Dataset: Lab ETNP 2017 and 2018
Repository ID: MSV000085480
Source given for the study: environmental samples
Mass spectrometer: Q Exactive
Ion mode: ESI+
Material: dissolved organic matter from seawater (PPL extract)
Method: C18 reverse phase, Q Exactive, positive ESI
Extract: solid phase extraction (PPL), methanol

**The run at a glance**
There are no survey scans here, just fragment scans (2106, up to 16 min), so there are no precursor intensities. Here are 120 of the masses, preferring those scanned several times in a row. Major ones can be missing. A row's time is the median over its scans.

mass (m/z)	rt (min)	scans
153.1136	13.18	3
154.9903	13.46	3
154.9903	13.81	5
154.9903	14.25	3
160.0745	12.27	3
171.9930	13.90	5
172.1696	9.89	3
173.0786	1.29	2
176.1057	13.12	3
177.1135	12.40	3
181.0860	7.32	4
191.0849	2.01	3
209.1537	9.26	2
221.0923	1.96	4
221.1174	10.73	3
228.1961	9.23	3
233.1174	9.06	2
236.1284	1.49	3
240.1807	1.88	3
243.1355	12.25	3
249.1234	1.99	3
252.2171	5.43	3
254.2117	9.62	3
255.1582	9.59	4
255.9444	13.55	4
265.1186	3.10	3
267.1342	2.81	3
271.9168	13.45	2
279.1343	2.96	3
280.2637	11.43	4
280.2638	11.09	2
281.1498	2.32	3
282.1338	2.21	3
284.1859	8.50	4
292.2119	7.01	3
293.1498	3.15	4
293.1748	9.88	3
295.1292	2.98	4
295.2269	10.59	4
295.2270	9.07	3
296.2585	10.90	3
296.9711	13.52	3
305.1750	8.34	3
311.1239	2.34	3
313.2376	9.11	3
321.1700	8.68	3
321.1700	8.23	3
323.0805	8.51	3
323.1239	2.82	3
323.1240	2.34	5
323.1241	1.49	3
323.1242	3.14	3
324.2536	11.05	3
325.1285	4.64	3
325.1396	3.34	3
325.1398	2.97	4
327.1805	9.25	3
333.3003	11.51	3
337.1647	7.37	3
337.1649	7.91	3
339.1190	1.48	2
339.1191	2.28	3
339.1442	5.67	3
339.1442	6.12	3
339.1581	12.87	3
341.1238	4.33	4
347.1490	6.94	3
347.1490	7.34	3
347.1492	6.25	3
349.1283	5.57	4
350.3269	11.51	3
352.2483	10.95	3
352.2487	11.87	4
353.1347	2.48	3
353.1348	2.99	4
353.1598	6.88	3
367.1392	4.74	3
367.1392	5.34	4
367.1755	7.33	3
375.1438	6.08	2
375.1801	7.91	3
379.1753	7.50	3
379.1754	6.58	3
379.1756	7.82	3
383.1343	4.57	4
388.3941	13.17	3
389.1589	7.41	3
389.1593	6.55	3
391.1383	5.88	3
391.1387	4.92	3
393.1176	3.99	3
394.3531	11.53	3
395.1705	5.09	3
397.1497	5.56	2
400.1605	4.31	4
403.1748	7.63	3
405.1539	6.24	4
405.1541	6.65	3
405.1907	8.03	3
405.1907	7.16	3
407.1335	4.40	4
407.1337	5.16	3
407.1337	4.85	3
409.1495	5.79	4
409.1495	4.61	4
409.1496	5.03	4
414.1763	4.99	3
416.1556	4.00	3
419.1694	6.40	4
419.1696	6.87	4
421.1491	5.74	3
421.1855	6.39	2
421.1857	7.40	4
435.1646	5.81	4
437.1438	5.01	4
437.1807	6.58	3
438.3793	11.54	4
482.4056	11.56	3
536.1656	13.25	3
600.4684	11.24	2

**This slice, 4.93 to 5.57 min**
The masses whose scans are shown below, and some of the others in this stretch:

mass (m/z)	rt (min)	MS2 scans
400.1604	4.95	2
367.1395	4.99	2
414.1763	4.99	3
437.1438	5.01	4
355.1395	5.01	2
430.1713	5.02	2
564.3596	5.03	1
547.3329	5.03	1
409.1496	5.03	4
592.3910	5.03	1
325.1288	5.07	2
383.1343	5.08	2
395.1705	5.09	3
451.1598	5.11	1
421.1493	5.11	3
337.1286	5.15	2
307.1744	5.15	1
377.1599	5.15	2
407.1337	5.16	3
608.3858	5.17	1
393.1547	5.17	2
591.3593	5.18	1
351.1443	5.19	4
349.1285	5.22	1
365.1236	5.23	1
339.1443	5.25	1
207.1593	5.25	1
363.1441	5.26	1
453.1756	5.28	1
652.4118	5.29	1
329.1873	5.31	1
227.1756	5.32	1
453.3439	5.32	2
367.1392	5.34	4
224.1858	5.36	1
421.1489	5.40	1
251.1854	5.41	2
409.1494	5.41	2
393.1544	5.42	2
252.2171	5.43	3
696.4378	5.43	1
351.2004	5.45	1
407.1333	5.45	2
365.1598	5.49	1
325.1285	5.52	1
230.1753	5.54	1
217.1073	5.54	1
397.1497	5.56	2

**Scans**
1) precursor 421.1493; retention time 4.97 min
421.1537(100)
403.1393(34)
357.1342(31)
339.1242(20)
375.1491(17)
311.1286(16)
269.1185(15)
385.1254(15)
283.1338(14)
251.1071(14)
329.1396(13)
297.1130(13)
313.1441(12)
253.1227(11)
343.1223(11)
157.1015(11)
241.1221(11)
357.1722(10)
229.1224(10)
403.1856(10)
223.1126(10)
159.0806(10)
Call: Losses from the precursor: H2O to 403.1393, CH2O2 + H2O to 357.1342. Low-mass fragments fit 157.1015 C12H13+.

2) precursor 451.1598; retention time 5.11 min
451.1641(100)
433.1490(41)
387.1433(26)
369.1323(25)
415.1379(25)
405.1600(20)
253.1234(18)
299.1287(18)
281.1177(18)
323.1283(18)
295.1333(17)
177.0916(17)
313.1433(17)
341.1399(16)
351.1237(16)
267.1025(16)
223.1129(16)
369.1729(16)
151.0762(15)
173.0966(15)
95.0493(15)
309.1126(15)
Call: C22H27O10+; most likely C22H26O10 as [M+H]+. No structure assigned.
Fragment ions:
  451.1641 C22H27O10+ (precursor)
  433.1490 C22H25O9+ loss of H2O
  415.1379 C22H23O8+ loss of 2 H2O
  387.1433 C21H23O7+ loss of CH2O2 + H2O
  351.1237 C21H19O5+
  323.1283 C20H19O4+
  313.1433 C19H21O4+
  309.1126 C19H17O4+
  299.1287 C18H19O4+
  295.1333 C19H19O3+
  281.1177 C18H17O3+
  267.1025 C17H15O3+
  253.1234 C17H17O2+
  223.1129 C16H15O+
  177.0916 C11H13O2+
  173.0966 C12H13O+
  151.0762 C9H11O2+
  95.0493 C6H7O+

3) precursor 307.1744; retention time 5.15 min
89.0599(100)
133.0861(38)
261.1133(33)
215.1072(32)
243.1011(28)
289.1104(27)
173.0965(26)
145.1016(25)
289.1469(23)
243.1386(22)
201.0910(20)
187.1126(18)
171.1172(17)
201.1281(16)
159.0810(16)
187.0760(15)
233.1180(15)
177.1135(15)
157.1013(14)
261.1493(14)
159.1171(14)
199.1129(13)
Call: Low-mass fragments fit 171.1172 C13H15+, 159.1171 C12H15+, 157.1013 C12H13+, 145.1016 C11H13+, 133.0861 C6H13O3+, 89.0599 C4H9O2+.

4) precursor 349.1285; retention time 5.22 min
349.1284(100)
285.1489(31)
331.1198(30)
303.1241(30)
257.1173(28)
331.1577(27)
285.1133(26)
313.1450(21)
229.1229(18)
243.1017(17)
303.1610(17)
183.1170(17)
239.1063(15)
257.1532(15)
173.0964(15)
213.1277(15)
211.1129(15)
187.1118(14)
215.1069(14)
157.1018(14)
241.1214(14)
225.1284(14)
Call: C18H21O7+; most likely C18H20O7 as [M+H]+. No structure assigned.
Fragment ions:
  349.1284 C18H21O7+ (precursor)
  285.1133 C17H17O4+ loss of CH2O2 + H2O
  257.1173 C16H17O3+ loss of C2H4O4
  243.1017 C15H15O3+
  239.1063 C16H15O2+
  229.1229 C15H17O2+
  225.1284 C16H17O+
  215.1069 C14H15O2+
  213.1277 C15H17O+
  211.1129 C15H15O+
  187.1118 C13H15O+
  183.1170 C14H15+
  173.0964 C12H13O+
  157.1018 C12H13+

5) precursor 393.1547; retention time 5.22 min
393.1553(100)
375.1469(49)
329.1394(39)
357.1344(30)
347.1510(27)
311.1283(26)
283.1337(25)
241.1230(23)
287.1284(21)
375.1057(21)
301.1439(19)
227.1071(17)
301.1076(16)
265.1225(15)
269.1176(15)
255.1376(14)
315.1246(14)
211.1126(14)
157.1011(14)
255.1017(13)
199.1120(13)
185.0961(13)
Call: C20H25O8+; most likely C20H24O8 as [M+H]+. No structure assigned.
Fragment ions:
  393.1553 C20H25O8+ (precursor)
  357.1344 C20H21O6+ loss of 2 H2O
  329.1394 C19H21O5+ loss of CH2O2 + H2O
  311.1283 C19H19O4+
  301.1439 C18H21O4+ loss of C2H4O4
  301.1076 C17H17O5+ loss of C3H8O3
  287.1284 C17H19O4+
  283.1337 C18H19O3+
  269.1176 C17H17O3+
  265.1225 C18H17O2+
  255.1376 C17H19O2+
  255.1017 C16H15O3+
  241.1230 C16H17O2+
  227.1071 C15H15O2+
  211.1126 C15H15O+
  199.1120 C14H15O+
  185.0961 C13H13O+
  157.1011 C12H13+

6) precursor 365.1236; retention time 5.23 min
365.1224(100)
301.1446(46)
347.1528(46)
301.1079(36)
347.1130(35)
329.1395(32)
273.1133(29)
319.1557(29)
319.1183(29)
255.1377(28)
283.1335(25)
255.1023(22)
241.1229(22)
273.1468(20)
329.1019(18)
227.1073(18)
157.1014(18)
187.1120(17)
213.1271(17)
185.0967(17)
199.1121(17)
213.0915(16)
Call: Best ion formula, uncertain: C18H21O8+.
Fragment ions:
  365.1224 C18H21O8+ (precursor)
  347.1130 C18H19O7+ loss of H2O
  329.1019 C18H17O6+ loss of 2 H2O
  319.1183 C17H19O6+ loss of CH2O2
  301.1079 C17H17O5+ loss of CH2O2 + H2O
  273.1133 C16H17O4+ loss of C2H4O4
  255.1023 C16H15O3+
  241.1229 C16H17O2+
  227.1073 C15H15O2+
  213.1271 C15H17O+
  213.0915 C14H13O2+
  199.1121 C14H15O+
  187.1120 C13H15O+
  185.0967 C13H13O+
  157.1014 C12H13+

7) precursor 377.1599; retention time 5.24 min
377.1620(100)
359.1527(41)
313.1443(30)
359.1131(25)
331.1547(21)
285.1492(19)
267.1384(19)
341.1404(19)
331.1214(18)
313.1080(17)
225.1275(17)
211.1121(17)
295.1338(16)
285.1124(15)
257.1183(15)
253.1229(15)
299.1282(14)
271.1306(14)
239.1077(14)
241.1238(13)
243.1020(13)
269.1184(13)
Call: C20H25O7+; most likely C20H24O7 as [M+H]+. No structure assigned.
Ranked candidates for C20H24O7 [M+H]+:
  Ailanthone, C=C1C(O)C2(O)OCC34C(CC5C(C)=CC(=O)C(O)C5(C)C23)OC(=O)CC14: 7%
  CC1C(=O)OC2CC34C5CC(C(C)(C)C)C36CC(=O)OC6OC4(C(=O)O5)C21: 5%
  Shinjudilactone, CC1=CC(=O)C(O)C2(C)C1CC1OC(=O)CC3C(C)C4(O)C(=O)OCC13C42: 5%
  other: 83%
Fragment ions:
  377.1620 C20H25O7+ (precursor)
  331.1547 C19H23O5+ loss of CH2O2
  313.1443 C19H21O4+ loss of CH2O2 + H2O
  313.1080 C18H17O5+
  299.1282 C18H19O4+ loss of C2H6O3
  295.1338 C19H19O3+
  285.1492 C18H21O3+ loss of C2H4O4
  285.1124 C17H17O4+ loss of C3H8O3
  269.1184 C17H17O3+
  267.1384 C18H19O2+
  257.1183 C16H17O3+
  253.1229 C17H17O2+
  243.1020 C15H15O3+
  239.1077 C16H15O2+
  225.1275 C16H17O+
  211.1121 C15H15O+

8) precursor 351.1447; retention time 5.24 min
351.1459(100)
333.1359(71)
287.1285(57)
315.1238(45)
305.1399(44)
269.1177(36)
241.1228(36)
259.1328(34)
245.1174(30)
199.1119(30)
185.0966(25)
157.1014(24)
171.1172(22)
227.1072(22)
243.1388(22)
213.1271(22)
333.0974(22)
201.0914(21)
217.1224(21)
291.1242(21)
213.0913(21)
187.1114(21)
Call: C18H23O7+; most likely C18H22O7 as [M+H]+. No structure assigned.
Fragment ions:
  351.1459 C18H23O7+ (precursor)
  315.1238 C18H19O5+ loss of 2 H2O
  287.1285 C17H19O4+ loss of CH2O2 + H2O
  269.1177 C17H17O3+
  259.1328 C16H19O3+ loss of C2H4O4
  245.1174 C15H17O3+
  243.1388 C16H19O2+
  241.1228 C16H17O2+
  227.1072 C15H15O2+
  217.1224 C14H17O2+
  213.1271 C15H17O+
  213.0913 C14H13O2+
  201.0914 C13H13O2+
  199.1119 C14H15O+
  187.1114 C13H15O+
  185.0966 C13H13O+
  171.1172 C13H15+
  157.1014 C12H13+

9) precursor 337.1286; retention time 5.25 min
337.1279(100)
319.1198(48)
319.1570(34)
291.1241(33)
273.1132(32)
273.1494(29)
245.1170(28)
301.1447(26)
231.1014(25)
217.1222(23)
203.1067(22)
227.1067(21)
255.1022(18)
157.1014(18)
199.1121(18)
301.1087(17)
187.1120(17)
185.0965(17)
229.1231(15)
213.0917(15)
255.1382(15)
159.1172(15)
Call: Composition C17H21O7+; not identified further.
Fragment ions:
  337.1279 C17H21O7+ (precursor)
  273.1132 C16H17O4+ loss of CH2O2 + H2O
  255.1022 C16H15O3+
  245.1170 C15H17O3+ loss of C2H4O4
  231.1014 C14H15O3+
  229.1231 C15H17O2+
  227.1067 C15H15O2+
  217.1222 C14H17O2+
  213.0917 C14H13O2+
  203.1067 C13H15O2+
  199.1121 C14H15O+
  187.1120 C13H15O+
  185.0965 C13H13O+
  159.1172 C12H15+
  157.1014 C12H13+

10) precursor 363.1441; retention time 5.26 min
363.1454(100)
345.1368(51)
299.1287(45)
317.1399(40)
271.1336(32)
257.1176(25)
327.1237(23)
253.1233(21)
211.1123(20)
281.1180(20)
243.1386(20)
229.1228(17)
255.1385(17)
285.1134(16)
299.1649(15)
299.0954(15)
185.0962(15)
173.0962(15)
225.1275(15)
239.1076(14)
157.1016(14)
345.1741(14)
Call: C19H23O7+; most likely C19H22O7 as [M+H]+. No structure assigned.
Fragment ions:
  363.1454 C19H23O7+ (precursor)
  327.1237 C19H19O5+ loss of 2 H2O
  299.1287 C18H19O4+ loss of CH2O2 + H2O
  281.1180 C18H17O3+
  271.1336 C17H19O3+ loss of C2H4O4
  257.1176 C16H17O3+
  255.1385 C17H19O2+
  253.1233 C17H17O2+
  243.1386 C16H19O2+
  239.1076 C16H15O2+
  229.1228 C15H17O2+
  225.1275 C16H17O+
  211.1123 C15H15O+
  185.0962 C13H13O+
  173.0962 C12H13O+
  157.1016 C12H13+

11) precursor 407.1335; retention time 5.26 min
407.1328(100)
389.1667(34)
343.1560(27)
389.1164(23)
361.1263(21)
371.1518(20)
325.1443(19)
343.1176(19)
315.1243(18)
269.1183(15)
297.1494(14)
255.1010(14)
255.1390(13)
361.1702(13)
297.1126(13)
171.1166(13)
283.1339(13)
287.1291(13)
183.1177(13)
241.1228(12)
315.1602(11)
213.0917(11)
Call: Composition C20H23O9+; not identified further. May be an in-source fragment.
Fragment ions:
  407.1328 C20H23O9+ (precursor)
  343.1176 C19H19O6+ loss of CH2O2 + H2O
  297.1126 C18H17O4+
  283.1339 C18H19O3+
  269.1183 C17H17O3+
  255.1390 C17H19O2+
  255.1010 C16H15O3+
  241.1228 C16H17O2+
  213.0917 C14H13O2+
  183.1177 C14H15+
  171.1166 C13H15+

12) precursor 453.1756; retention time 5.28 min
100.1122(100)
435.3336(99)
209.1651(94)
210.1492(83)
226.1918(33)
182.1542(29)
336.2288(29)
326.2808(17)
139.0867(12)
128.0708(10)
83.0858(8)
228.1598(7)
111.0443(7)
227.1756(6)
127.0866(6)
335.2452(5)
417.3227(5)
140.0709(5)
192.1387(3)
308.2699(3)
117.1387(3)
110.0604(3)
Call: Composition C22H29O10+; not identified further. This scan alone may not settle the call. Much of the strong signal is not assigned to this ion.

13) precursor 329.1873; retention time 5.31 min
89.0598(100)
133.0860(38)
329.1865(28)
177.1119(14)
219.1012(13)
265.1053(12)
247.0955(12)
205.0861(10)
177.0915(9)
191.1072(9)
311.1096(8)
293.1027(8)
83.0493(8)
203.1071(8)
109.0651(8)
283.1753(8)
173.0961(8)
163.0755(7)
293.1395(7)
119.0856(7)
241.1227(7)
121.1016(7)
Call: Low-mass fragments fit 133.0860 C6H13O3+, 121.1016 C9H13+, 119.0856 C9H11+, 109.0651 C7H9O+, 89.0598 C4H9O2+, 83.0493 C5H7O+.

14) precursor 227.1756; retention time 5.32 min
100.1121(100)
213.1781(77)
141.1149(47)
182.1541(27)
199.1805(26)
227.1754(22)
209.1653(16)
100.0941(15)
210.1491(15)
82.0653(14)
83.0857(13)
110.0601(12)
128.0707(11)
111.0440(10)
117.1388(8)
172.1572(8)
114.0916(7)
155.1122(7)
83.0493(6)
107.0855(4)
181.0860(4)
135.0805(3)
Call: [M+H]+ of C12H22N2O2; best candidate, uncertain: 1,8-diazacyclotetradecane-2,7-dione, O=C1CCCCC(=O)NCCCCCCN1.
Ranked candidates for C12H22N2O2 [M+H]+:
  1,8-diazacyclotetradecane-2,7-dione, O=C1CCCCC(=O)NCCCCCCN1: 56%
  other: 44%
Fragment ions:
  227.1754 C12H23N2O2+ (precursor)
  210.1491 C12H20NO2+ loss of NH3
  209.1653 C12H21N2O+ loss of H2O
  199.1805 C11H23N2O+ loss of CO
  182.1541 C11H20NO+ loss of CH3NO
  128.0707 C6H10NO2+ loss of C6H13N
  117.1388 C6H17N2+
  114.0916 C6H12NO+
  111.0440 C6H7O2+
  110.0601 C6H8NO+
  107.0855 C8H11+
  100.1121 C6H14N+
  83.0857 C6H11+
  83.0493 C5H7O+
  82.0653 C5H8N+

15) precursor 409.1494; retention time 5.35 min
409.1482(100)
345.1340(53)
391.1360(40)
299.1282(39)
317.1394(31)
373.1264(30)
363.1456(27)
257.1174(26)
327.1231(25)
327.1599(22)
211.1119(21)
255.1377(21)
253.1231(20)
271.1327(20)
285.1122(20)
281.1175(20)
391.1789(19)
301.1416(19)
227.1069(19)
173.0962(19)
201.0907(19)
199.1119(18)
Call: Tentatively Eurycomanone, C=C1C(O)C2(O)OCC34C(CC5C(C)=CC(=O)C(O)C5(C)C23)OC(=O)C(O)C14O or a related isomer (C20H24O9, [M+H]+).
Ranked candidates for C20H24O9 [M+H]+:
  Eurycomanone, C=C1C(O)C2(O)OCC34C(CC5C(C)=CC(=O)C(O)C5(C)C23)OC(=O)C(O)C14O: 16%
  CC1C(=O)OC2C(O)C34C5CC(C(C)(C)C)C36CC(=O)OC6OC4(C(=O)O5)C12O: 7%
  CC1=CC(=O)C(O)C2(C)C1CC1OC(=O)C(O)C3(O)C(C)C4(O)C(=O)OCC13C42: 4%
  other: 73%
Fragment ions:
  409.1482 C20H25O9+ (precursor)
  345.1340 C19H21O6+ loss of CH2O2 + H2O
  327.1231 C19H19O5+
  317.1394 C18H21O5+ loss of C2H4O4
  299.1282 C18H19O4+
  285.1122 C17H17O4+
  281.1175 C18H17O3+
  271.1327 C17H19O3+
  257.1174 C16H17O3+
  255.1377 C17H19O2+
  253.1231 C17H17O2+
  227.1069 C15H15O2+
  211.1119 C15H15O+
  201.0907 C13H13O2+
  199.1119 C14H15O+
  173.0962 C12H13O+

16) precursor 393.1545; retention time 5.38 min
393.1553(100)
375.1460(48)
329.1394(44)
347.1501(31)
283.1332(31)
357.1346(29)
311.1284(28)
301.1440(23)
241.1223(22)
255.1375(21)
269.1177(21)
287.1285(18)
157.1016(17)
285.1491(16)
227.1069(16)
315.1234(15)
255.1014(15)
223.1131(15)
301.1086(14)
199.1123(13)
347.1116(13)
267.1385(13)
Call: C20H25O8+; most likely C20H24O8 as [M+H]+. No structure assigned.
Fragment ions:
  393.1553 C20H25O8+ (precursor)
  357.1346 C20H21O6+ loss of 2 H2O
  347.1501 C19H23O6+ loss of CH2O2
  329.1394 C19H21O5+ loss of CH2O2 + H2O
  315.1234 C18H19O5+ loss of C2H6O3
  311.1284 C19H19O4+
  301.1440 C18H21O4+ loss of C2H4O4
  287.1285 C17H19O4+
  285.1491 C18H21O3+
  283.1332 C18H19O3+
  269.1177 C17H17O3+
  267.1385 C18H19O2+
  255.1375 C17H19O2+
  255.1014 C16H15O3+
  241.1223 C16H17O2+
  227.1069 C15H15O2+
  199.1123 C14H15O+
  157.1016 C12H13+

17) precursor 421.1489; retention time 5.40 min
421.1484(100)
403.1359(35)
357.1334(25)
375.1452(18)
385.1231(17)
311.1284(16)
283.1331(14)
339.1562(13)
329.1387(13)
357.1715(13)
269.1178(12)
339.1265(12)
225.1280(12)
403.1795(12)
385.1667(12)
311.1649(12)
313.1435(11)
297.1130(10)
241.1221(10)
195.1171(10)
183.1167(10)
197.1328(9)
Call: Composition C21H25O9+; not identified further.
Fragment ions:
  421.1484 C21H25O9+ (precursor)
  375.1452 C20H23O7+ loss of CH2O2
  357.1334 C20H21O6+ loss of CH2O2 + H2O
  329.1387 C19H21O5+ loss of C2H4O4
  313.1435 C19H21O4+
  311.1284 C19H19O4+
  297.1130 C18H17O4+
  283.1331 C18H19O3+
  269.1178 C17H17O3+
  241.1221 C16H17O2+
  225.1280 C16H17O+
  197.1328 C15H17+
  195.1171 C15H15+
  183.1167 C14H15+

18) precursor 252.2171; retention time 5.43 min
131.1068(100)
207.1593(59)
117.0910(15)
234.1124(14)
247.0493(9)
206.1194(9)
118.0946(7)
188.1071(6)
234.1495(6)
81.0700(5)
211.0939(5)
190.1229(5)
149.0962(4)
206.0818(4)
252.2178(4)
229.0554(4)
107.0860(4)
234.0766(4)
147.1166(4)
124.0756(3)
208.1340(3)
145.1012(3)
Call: C12H30NO4+; most likely C12H26O4 as [M+NH4]+. No structure assigned.
Fragment ions:
  252.2178 C12H30NO4+ (precursor)
  207.1593 C10H23O4+ loss of C2H7N
  131.1068 C7H15O2+
  117.0910 C6H13O2+
  81.0700 C6H9+

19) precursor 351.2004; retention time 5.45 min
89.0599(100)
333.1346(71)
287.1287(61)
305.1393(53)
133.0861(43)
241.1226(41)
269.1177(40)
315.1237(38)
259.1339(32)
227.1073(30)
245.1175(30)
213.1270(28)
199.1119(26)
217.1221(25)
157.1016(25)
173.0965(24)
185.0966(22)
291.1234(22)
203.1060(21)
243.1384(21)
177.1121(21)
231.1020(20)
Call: Low-mass fragments fit 157.1016 C12H13+, 133.0861 C6H13O3+, 89.0599 C4H9O2+.

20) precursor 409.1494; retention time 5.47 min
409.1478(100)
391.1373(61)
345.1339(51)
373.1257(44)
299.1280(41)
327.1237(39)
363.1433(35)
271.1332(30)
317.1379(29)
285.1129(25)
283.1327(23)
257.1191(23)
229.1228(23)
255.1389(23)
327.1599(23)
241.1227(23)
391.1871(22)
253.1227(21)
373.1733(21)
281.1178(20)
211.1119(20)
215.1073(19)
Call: Composition C20H25O9+; not identified further.
Fragment ions:
  409.1478 C20H25O9+ (precursor)
  363.1433 C19H23O7+ loss of CH2O2
  345.1339 C19H21O6+ loss of CH2O2 + H2O
  327.1237 C19H19O5+
  317.1379 C18H21O5+ loss of C2H4O4
  299.1280 C18H19O4+
  285.1129 C17H17O4+
  283.1327 C18H19O3+
  281.1178 C18H17O3+
  271.1332 C17H19O3+
  255.1389 C17H19O2+
  253.1227 C17H17O2+
  241.1227 C16H17O2+
  229.1228 C15H17O2+
  215.1073 C14H15O2+
  211.1119 C15H15O+

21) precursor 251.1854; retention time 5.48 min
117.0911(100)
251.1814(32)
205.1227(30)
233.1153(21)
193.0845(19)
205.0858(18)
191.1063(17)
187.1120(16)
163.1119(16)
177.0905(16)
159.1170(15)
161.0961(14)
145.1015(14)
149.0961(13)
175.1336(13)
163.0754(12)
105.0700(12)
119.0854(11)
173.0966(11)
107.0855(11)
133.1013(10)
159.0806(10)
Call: C12H27O5+; most likely C12H26O5 as [M+H]+. No structure assigned.

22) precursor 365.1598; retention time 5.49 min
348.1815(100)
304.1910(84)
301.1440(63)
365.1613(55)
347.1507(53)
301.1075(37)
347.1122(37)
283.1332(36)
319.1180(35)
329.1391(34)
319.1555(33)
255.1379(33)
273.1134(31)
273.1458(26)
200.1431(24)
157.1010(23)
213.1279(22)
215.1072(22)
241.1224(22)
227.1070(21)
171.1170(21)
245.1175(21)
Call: C19H25O7+; most likely C19H24O7 as [M+H]+. No structure assigned.
Fragment ions:
  365.1613 C19H25O7+ (precursor)
  329.1391 C19H21O5+ loss of 2 H2O
  319.1180 C17H19O6+ loss of C2H6O
  301.1440 C18H21O4+ loss of CH2O2 + H2O
  301.1075 C17H17O5+
  283.1332 C18H19O3+
  255.1379 C17H19O2+
  245.1175 C15H17O3+
  241.1224 C16H17O2+
  227.1070 C15H15O2+
  215.1072 C14H15O2+
  213.1279 C15H17O+
  171.1170 C13H15+
  157.1010 C12H13+

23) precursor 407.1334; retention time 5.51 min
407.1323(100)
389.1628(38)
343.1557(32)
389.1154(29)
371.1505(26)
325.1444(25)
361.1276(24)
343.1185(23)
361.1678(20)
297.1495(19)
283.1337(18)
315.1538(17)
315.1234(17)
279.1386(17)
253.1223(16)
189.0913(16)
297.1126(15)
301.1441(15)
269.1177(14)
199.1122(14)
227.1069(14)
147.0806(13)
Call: Composition C20H23O9+; not identified further. May be an in-source fragment.
Fragment ions:
  407.1323 C20H23O9+ (precursor)
  361.1276 C19H21O7+ loss of CH2O2
  343.1185 C19H19O6+ loss of CH2O2 + H2O
  315.1234 C18H19O5+ loss of C2H4O4
  301.1441 C18H21O4+
  297.1126 C18H17O4+
  283.1337 C18H19O3+
  269.1177 C17H17O3+
  253.1223 C17H17O2+
  227.1069 C15H15O2+
  199.1122 C14H15O+
  189.0913 C12H13O2+
  147.0806 C10H11O+

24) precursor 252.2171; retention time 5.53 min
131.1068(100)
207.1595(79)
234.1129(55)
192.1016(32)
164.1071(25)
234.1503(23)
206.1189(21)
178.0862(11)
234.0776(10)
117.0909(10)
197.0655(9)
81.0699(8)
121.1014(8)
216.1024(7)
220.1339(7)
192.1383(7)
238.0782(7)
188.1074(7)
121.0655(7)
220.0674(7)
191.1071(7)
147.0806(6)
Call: C12H30NO4+; most likely C12H26O4 as [M+NH4]+. No structure assigned. This scan alone may not settle the call.
Fragment ions:
  207.1595 C10H23O4+ loss of C2H7N
  131.1068 C7H15O2+
  121.1014 C9H13+
  117.0909 C6H13O2+
  81.0699 C6H9+

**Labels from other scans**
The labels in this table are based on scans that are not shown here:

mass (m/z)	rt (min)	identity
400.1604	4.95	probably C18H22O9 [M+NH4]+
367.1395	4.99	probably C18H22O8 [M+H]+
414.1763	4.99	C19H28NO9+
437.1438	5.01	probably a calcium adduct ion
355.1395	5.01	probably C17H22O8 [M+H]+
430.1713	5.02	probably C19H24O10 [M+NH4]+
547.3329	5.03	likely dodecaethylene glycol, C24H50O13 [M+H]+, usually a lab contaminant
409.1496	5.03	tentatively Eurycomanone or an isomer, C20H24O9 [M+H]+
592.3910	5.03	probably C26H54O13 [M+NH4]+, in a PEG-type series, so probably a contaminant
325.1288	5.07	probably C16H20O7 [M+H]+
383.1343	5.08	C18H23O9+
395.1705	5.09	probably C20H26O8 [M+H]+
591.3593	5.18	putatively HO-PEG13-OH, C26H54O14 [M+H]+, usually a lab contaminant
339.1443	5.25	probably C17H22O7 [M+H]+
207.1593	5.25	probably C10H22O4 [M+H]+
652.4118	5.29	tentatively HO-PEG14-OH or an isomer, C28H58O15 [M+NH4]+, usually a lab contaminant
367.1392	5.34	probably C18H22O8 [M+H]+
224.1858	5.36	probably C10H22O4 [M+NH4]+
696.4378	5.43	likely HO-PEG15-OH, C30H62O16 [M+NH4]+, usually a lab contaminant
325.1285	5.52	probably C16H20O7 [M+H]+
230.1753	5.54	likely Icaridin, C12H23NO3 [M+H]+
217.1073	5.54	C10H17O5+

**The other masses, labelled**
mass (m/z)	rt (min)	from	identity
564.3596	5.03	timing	probably [M+NH4]+ of the molecule that gives 547.3329 (likely dodecaethylene glycol), usually a lab contaminant
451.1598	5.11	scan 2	probably C22H26O10 [M+H]+
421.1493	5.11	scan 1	unassigned
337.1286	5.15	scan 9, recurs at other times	C17H21O7+ (perhaps background, or a peak's tail)
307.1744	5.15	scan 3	unassigned
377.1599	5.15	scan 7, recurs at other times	probably C20H24O7 [M+H]+ (perhaps background, or a peak's tail)
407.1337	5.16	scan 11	probably C20H23O9+
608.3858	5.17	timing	probably [M+NH4]+ of the molecule that gives 591.3593 (putatively HO-PEG13-OH), usually a lab contaminant
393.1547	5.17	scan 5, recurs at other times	probably C20H24O8 [M+H]+ (perhaps background, or a peak's tail)
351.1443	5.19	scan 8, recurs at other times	probably C18H22O7 [M+H]+ (perhaps background, or a peak's tail)
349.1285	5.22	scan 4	probably C18H20O7 [M+H]+
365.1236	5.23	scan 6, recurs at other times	tentatively C18H21O8+ (perhaps background, or a peak's tail)
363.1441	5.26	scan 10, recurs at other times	probably C19H22O7 [M+H]+ (perhaps background, or a peak's tail)
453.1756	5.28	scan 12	probably C22H29O10+ (the spectrum may be mixed)
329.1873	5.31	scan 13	unassigned
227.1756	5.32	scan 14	tentatively 1,8-diazacyclotetradecane-2,7-dione, C12H22N2O2 [M+H]+, usually a lab contaminant
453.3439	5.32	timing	probably [2M+H]+ of the molecule that gives 227.1756 (tentatively 1,8-diazacyclotetradecane-2,7-dione), usually a lab contaminant
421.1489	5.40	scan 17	C21H25O9+
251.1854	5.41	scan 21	probably C12H26O5 [M+H]+
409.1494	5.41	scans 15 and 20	tentatively Eurycomanone or an isomer, C20H24O9 [M+H]+
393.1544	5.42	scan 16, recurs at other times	probably C20H24O8 [M+H]+ (perhaps background, or a peak's tail)
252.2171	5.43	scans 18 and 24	probably C12H26O4 [M+NH4]+
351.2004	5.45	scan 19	unassigned
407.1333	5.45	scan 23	probably C20H23O9+
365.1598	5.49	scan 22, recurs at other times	probably C19H24O7 [M+H]+ (perhaps background, or a peak's tail)
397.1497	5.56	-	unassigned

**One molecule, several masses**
- At 5.03 min, 2 masses probably come from one molecule, likely dodecaethylene glycol (C24H50O13), usually a lab contaminant: 547.3329 [M+H]+ and 564.3596 [M+NH4]+.
- At 5.18 min, 2 masses probably come from one molecule, putatively HO-PEG13-OH (C26H54O14), usually a lab contaminant: 591.3593 [M+H]+ and 608.3858 [M+NH4]+.
- At 5.32 min, 2 masses probably come from one molecule, tentatively 1,8-diazacyclotetradecane-2,7-dione (C12H22N2O2), usually a lab contaminant: 227.1756 [M+H]+ and 453.3439 [2M+H]+.